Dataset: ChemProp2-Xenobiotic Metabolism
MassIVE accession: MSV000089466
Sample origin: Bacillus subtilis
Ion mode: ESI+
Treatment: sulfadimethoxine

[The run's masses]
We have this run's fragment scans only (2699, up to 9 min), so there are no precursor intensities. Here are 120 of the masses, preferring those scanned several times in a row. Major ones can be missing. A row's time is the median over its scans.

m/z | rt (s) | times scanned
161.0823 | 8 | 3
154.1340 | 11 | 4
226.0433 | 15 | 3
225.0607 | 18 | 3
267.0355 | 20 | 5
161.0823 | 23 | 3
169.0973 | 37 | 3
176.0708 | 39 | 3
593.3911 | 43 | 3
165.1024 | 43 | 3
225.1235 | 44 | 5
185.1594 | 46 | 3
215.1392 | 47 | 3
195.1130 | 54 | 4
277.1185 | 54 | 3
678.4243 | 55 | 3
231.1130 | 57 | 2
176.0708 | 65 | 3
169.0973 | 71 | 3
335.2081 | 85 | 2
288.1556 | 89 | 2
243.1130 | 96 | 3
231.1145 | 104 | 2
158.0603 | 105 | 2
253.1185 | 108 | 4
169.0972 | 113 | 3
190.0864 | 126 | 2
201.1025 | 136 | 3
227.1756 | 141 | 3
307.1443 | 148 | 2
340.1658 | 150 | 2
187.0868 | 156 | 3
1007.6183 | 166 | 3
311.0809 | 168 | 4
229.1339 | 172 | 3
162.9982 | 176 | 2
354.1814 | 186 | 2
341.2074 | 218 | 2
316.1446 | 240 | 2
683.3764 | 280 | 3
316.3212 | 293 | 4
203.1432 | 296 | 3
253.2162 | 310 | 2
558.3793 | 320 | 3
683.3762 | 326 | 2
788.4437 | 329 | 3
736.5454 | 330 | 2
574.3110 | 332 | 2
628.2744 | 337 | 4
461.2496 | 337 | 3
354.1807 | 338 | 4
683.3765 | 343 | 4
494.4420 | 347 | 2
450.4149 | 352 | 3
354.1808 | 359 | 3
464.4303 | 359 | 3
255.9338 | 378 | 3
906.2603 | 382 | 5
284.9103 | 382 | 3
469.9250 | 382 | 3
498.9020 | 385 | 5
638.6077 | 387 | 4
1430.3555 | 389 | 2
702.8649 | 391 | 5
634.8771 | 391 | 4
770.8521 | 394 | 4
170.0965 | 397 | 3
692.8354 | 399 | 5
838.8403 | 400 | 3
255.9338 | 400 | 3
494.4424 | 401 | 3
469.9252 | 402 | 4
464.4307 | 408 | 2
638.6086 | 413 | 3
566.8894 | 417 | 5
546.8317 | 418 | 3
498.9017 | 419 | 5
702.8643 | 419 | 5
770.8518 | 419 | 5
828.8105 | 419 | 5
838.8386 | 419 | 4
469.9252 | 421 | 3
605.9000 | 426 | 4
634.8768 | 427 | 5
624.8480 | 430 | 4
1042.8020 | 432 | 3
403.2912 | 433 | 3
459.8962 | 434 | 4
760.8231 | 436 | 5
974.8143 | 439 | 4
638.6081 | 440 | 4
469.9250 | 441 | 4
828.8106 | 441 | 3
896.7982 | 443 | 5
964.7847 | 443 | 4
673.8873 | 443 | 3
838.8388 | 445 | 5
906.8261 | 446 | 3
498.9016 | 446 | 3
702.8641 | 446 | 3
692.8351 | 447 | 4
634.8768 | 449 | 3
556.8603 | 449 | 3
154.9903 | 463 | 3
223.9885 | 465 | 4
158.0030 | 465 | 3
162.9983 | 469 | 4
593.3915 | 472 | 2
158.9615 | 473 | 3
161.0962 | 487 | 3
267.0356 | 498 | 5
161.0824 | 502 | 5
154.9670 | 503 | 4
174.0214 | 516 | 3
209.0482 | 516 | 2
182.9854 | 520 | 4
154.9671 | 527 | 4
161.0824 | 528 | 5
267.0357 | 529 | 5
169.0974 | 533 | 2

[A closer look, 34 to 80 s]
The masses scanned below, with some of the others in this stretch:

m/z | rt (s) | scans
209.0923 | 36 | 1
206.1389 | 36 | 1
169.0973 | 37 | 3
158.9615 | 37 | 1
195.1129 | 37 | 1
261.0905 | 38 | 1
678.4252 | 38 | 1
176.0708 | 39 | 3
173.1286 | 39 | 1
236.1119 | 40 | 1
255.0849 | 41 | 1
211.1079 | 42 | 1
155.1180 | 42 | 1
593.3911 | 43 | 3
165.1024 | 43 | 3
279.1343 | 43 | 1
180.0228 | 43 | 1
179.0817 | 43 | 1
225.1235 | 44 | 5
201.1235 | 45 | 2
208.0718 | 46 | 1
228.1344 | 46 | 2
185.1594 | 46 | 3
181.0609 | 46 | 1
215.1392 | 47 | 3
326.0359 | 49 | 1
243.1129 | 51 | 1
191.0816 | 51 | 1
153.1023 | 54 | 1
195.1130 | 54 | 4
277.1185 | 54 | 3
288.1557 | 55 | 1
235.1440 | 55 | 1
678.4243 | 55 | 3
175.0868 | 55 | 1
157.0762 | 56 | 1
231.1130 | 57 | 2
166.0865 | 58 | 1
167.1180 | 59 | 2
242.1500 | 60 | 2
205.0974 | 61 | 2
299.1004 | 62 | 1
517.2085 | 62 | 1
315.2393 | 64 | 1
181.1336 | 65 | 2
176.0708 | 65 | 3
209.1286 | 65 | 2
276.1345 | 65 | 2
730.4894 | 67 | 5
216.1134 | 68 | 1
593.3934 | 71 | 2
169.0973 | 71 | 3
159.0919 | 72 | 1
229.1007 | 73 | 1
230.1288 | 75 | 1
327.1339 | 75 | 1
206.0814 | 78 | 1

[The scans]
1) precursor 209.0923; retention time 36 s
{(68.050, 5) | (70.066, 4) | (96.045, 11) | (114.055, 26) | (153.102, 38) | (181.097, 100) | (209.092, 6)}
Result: The ion is C10H13N2O3+. Likely class: Carboxylic acids and derivatives.
Assigned peaks:
- 209.092: C10H13N2O3+ precursor
- 181.097: C9H13N2O2+ (CO lost)
- 153.102: C8H13N2O+ (C2O2 lost)
- 114.055: C5H8NO2+ (C5H5NO lost)
- 96.045: C5H6NO+
- 70.066: C4H8N+
- 68.050: C4H6N+

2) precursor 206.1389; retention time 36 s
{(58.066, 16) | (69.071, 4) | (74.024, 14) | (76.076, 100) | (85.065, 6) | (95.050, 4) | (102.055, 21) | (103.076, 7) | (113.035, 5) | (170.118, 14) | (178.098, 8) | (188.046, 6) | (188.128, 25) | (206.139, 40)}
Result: [M+H]+, C9H19NO4, CC(C)(CO)C(O)C(=O)NCCCO, Dexpanthenol [level 2] No standard was run, so an isomer is possible.
Assigned peaks:
- 206.139: C9H20NO4+ precursor
- 188.128: C9H18NO3+ (H2O lost)
- 170.118: C9H16NO2+ (2 H2O lost)
- 103.076: C5H11O2+ from *C(O)C(C)(C)CO
- 102.055: C4H8NO2+ from *C(=O)NCCCO
- 95.050: C6H7O+
- 85.065: C5H9O+
- 76.076: C3H10NO+
- 74.024: C2H4NO2+
- 69.071: C5H9+
- 58.066: C3H8N+

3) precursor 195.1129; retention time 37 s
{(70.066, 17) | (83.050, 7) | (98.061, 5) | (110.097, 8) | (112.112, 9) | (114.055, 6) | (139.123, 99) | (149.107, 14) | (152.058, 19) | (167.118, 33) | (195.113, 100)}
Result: The ion is C10H15N2O2+. Likely class: Carboxylic acids and derivatives.
Assigned peaks:
- 195.113: C10H15N2O2+ precursor
- 167.118: C9H15N2O+ (CO lost)
- 152.058: C7H8N2O2+•
- 149.107: C9H13N2+ (CH2O2 lost)
- 139.123: C8H15N2+ (C2O2 lost)
- 114.055: C5H8NO2+ (C5H7N lost)
- 112.112: C7H14N+ (C3HNO2 lost)
- 110.097: C7H12N+ (C3H3NO2 lost)
- 98.061: C5H8NO+ (C5H7NO lost)
- 83.050: C5H7O+
- 70.066: C4H8N+

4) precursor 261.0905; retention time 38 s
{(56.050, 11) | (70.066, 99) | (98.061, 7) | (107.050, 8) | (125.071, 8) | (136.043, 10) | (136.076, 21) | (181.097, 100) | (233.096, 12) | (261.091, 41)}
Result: Ion C10H17N2O4S+, likely [M+H]+ of C10H16N2O4S; structure open. Likely class: Carboxylic acids and derivatives.
Assigned peaks:
- 261.091: C10H17N2O4S+ precursor
- 233.096: C9H17N2O3S+ (CO lost)
- 181.097: C9H13N2O2+ (CH4O2S lost)
- 136.076: C8H10NO+
- 136.043: C4H10NO2S+
- 125.071: C6H9N2O+
- 107.050: C7H7O+
- 98.061: C5H8NO+
- 70.066: C4H8N+
- 56.050: C3H6N+
Ranked candidates for C10H16N2O4S [M+H]+:
- 0.19 CS(=O)(=O)CCC1NC(=O)C2CCCN2C1=O (in silico)
- 0.81 not listed

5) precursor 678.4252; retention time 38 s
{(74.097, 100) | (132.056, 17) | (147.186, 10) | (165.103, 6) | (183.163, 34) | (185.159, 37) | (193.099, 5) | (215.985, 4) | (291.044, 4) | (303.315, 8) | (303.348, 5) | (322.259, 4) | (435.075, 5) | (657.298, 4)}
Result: By mass alone: 165.103 C9H13N2O+, 132.056 C7H6N3+.

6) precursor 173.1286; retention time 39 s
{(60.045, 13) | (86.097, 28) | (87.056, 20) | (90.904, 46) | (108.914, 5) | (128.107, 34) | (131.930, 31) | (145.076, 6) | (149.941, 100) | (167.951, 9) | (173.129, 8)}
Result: The ion is C8H17N2O2+. A better scan would help confirm this.

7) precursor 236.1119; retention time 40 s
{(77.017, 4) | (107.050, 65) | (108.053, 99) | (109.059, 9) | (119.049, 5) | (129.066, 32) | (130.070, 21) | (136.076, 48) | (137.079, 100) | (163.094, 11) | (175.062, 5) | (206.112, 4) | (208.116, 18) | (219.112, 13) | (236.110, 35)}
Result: The ion is C12H15N2O3+. Likely class: Carboxylic acids and derivatives. The selected precursor is its M+1 isotope peak.

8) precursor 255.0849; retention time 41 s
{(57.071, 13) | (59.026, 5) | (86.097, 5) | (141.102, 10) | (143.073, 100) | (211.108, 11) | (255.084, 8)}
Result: Ion C11H12N4NaO2+, likely [M+Na]+ of C11H12N4O2; structure open. This ion alone may not settle the call.
Assigned peaks:
- 255.084: C11H12N4NaO2+ precursor
- 143.073: C10H9N+•
- 57.071: C4H9+

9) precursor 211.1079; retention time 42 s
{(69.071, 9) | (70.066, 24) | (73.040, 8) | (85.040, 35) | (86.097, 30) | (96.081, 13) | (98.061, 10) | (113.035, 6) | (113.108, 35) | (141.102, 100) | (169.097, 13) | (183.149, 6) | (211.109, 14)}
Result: The ion is C10H15N2O3+.
Assigned peaks:
- 211.109: C10H15N2O3+ precursor
- 169.097: C8H13N2O2+ (C2H2O lost)
- 141.102: C7H13N2O+ (C3H2O2 lost)
- 113.108: C6H13N2+ (C4H2O3 lost)
- 113.035: C4H5N2O2+ (C6H10O lost)
- 98.061: C5H8NO+
- 96.081: C6H10N+
- 86.097: C5H12N+
- 85.040: C3H5N2O+
- 73.040: C2H5N2O+
- 70.066: C4H8N+
- 69.071: C5H9+

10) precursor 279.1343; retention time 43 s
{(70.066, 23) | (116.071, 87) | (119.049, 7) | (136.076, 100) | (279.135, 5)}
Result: [M+H]+, C14H18N2O4, C(=O)(O)C1CCCN1C(=O)C(N)Cc1ccc(O)cc1, tyrosyl-proline [level 2].
Assigned peaks:
- 279.135: C14H19N2O4+ precursor
- 136.076: C8H10NO+ tyrosine immonium
- 119.049: C8H7O+
- 116.071: C5H10NO2+ from *N1CCCC1C(=O)O
- 70.066: C4H8N+ pyrrolinium (proline/pyrrolidine immonium)

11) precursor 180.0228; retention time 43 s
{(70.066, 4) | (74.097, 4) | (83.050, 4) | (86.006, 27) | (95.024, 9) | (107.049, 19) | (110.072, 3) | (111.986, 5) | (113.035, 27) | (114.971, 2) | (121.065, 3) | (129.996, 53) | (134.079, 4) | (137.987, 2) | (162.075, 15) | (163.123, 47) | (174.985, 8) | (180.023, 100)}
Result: By mass alone: 107.049 C7H7O+, 95.024 C4H3N2O+.

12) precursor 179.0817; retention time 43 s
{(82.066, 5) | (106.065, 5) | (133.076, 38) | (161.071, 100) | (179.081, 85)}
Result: The ion is C9H11N2O2+.
Assigned peaks:
- 179.081: C9H11N2O2+ precursor
- 161.071: C9H9N2O+ (H2O lost)
- 133.076: C8H9N2+ (CH2O2 lost)
- 106.065: C7H8N+ (C2H3NO2 lost)
- 82.066: C5H8N+ (C4H3NO2 lost)

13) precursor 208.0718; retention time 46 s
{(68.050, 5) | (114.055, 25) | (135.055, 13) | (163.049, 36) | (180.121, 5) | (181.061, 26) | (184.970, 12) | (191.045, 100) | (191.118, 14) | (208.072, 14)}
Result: The ion is C9H10N3O3+.
Assigned peaks:
- 208.072: C9H10N3O3+ precursor
- 191.045: C9H7N2O3+ (NH3 lost)
- 181.061: C8H9N2O3+ (HCN lost)
- 135.055: C7H7N2O+ (C2H3NO2 lost)
- 114.055: C5H8NO2+ (C4H2N2O lost)
- 68.050: C4H6N+

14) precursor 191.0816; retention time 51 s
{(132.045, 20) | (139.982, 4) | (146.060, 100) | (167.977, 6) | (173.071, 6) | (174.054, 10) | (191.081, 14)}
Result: The ion is C10H11N2O2+.
Assigned peaks:
- 191.081: C10H11N2O2+ precursor
- 174.054: C10H8NO2+ (NH3 lost)
- 173.071: C10H9N2O+ (H2O lost)
- 146.060: C9H8NO+ (CH3NO lost)
- 132.045: C8H6NO+ (C2H5NO lost)
Ranked candidates for C10H10N2O2 [M+H]+:
- 0.18 2-(2-hydroxy-3H-indol-3-yl)acetamide, NC(=O)CC1C(O)=Nc2ccccc21
- 0.05 2-hydroxy-3,4-dihydroquinoline-4-carboxamide, NC(=O)C1CC(O)=Nc2ccccc21
- 0.77 not listed

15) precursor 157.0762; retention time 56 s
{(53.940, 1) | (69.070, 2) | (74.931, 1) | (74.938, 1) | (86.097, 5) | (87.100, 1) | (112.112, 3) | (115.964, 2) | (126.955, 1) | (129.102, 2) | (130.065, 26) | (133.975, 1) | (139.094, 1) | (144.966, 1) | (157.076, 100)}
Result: Ion C10H9N2+, likely [M+H]+ of C10H8N2; structure open.
Assigned peaks:
- 157.076: C10H9N2+ precursor
- 130.065: C9H8N+ (HCN lost)

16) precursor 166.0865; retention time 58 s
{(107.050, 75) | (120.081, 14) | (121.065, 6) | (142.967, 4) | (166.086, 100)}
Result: Ion C9H12NO2+, likely [M+H]+ of C9H11NO2; structure open.
Assigned peaks:
- 166.086: C9H12NO2+ precursor
- 121.065: C8H9O+ (CH3NO lost)
- 120.081: C8H10N+ (CH2O2 lost)
- 107.050: C7H7O+ (C2H5NO lost)

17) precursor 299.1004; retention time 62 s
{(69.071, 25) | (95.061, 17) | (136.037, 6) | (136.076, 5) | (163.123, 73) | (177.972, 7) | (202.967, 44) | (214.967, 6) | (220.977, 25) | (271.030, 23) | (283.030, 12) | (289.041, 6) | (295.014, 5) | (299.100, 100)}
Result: Ion C14H16N2NaO4+, likely [M+Na]+ of C14H16N2O4; structure open. Likely class: Carboxylic acids and derivatives. This ion alone may not settle the call.
Assigned peaks:
- 299.100: C14H16N2NaO4+ precursor
- 163.123: C10H15N2+
- 136.076: C8H10NO+
- 136.037: C5H7NNaO2+
- 95.061: C5H7N2+
- 69.071: C5H9+

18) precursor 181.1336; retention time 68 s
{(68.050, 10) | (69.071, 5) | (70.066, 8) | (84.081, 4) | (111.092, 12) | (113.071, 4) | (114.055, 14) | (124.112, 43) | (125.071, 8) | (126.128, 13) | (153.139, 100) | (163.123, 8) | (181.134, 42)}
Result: The ion is C10H17N2O+.
Assigned peaks:
- 181.134: C10H17N2O+ precursor
- 163.123: C10H15N2+ (H2O lost)
- 153.139: C9H17N2+ (CO lost)
- 126.128: C8H16N+ (C2HNO lost)
- 125.071: C6H9N2O+ (C4H8 lost)
- 124.112: C8H14N+ (C2H3NO lost)
- 113.071: C5H9N2O+ (C5H8 lost)
- 111.092: C6H11N2+ (C4H6O lost)
- 84.081: C5H10N+ (C5H7NO lost)
- 70.066: C4H8N+
- 69.071: C5H9+
- 68.050: C4H6N+

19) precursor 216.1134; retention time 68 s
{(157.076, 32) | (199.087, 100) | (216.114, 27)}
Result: The ion is C12H14N3O+.
Assigned peaks:
- 216.114: C12H14N3O+ precursor
- 199.087: C12H11N2O+ (NH3 lost)
- 157.076: C10H9N2+ (C2H5NO lost)

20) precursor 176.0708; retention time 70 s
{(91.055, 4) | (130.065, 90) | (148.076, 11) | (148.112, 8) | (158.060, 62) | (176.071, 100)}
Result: Ion C10H10NO2+, likely [M+H]+ of C10H9NO2; structure open.
Assigned peaks:
- 176.071: C10H10NO2+ precursor
- 158.060: C10H8NO+ (H2O lost)
- 148.076: C9H10NO+ (CO lost)
- 130.065: C9H8N+ (CH2O2 lost)
- 91.055: C7H7+ (C3H3NO2 lost)

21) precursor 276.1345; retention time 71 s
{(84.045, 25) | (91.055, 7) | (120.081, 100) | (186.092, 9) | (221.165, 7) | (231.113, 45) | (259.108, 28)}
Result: The ion is C14H18N3O3+. Likely class: Carboxylic acids and derivatives.
Assigned peaks:
- 259.108: C14H15N2O3+ (NH3 lost)
- 231.113: C13H15N2O2+ (CH3NO lost)
- 186.092: C12H12NO+ (C2H6N2O2 lost)
- 120.081: C8H10N+
- 91.055: C7H7+
- 84.045: C4H6NO+

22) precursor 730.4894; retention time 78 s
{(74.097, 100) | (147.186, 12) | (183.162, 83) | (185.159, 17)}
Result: Formula candidates: C42H68NO9+ 0.62. If right, neutral C42H67NO9, [M+H]+. By mass alone: 74.097 C4H12N+.

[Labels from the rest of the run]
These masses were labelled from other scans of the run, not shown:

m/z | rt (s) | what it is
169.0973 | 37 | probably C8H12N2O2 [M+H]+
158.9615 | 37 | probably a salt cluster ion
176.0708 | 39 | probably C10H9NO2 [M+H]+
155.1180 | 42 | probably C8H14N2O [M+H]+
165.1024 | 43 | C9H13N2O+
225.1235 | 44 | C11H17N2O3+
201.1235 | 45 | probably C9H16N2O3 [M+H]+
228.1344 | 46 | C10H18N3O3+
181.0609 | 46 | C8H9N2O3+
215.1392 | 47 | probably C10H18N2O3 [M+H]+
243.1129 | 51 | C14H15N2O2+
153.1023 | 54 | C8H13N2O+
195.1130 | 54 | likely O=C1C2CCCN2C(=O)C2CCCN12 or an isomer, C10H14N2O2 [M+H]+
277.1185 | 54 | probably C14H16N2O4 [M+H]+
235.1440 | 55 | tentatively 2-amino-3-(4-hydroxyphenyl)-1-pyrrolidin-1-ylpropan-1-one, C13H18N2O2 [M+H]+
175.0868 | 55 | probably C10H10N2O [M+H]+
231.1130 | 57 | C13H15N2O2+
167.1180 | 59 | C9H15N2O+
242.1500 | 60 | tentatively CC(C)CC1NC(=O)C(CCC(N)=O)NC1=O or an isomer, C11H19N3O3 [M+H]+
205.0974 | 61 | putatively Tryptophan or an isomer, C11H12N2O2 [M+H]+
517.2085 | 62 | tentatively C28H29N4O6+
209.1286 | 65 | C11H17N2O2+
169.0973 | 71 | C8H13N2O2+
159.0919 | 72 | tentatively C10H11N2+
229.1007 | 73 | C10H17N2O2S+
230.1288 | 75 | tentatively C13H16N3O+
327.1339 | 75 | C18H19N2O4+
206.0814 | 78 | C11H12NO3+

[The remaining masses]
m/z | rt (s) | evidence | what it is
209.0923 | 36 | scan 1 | C10H13N2O3+
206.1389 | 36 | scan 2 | putatively Dexpanthenol, C9H19NO4 [M+H]+
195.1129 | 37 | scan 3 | C10H15N2O2+
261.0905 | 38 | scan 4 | probably C10H16N2O4S [M+H]+
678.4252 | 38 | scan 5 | unlabelled
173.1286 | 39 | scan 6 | probably C8H17N2O2+
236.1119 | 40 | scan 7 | perhaps an isotope peak of C12H15N2O3+
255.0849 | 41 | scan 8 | probably C11H12N4O2 [M+Na]+
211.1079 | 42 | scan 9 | C10H15N2O3+
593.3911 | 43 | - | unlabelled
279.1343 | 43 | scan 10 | putatively tyrosyl-proline, C14H18N2O4 [M+H]+
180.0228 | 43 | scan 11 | unlabelled
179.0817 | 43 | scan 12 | C9H11N2O2+
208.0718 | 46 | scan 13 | C9H10N3O3+
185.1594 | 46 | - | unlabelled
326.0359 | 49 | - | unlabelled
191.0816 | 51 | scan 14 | C10H11N2O2+
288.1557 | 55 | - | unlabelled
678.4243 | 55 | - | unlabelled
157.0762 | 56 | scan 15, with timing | probably [M+H-H2O]+ of the molecule that gives 175.0868 (C10H10N2O)
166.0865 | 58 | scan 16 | probably C9H11NO2 [M+H]+
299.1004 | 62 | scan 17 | probably C14H16N2O4 [M+Na]+
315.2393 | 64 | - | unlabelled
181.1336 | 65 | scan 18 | C10H17N2O+
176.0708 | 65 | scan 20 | probably C10H9NO2 [M+H]+
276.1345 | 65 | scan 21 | C14H18N3O3+
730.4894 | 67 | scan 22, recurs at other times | unlabelled (perhaps background, or a peak's tail)
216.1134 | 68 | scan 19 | C12H14N3O+
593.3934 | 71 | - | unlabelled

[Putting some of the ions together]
- At 55 s, 2 masses probably come from one molecule, C10H10N2O: 175.0868 [M+H]+ and 157.0762 [M+H-H2O]+.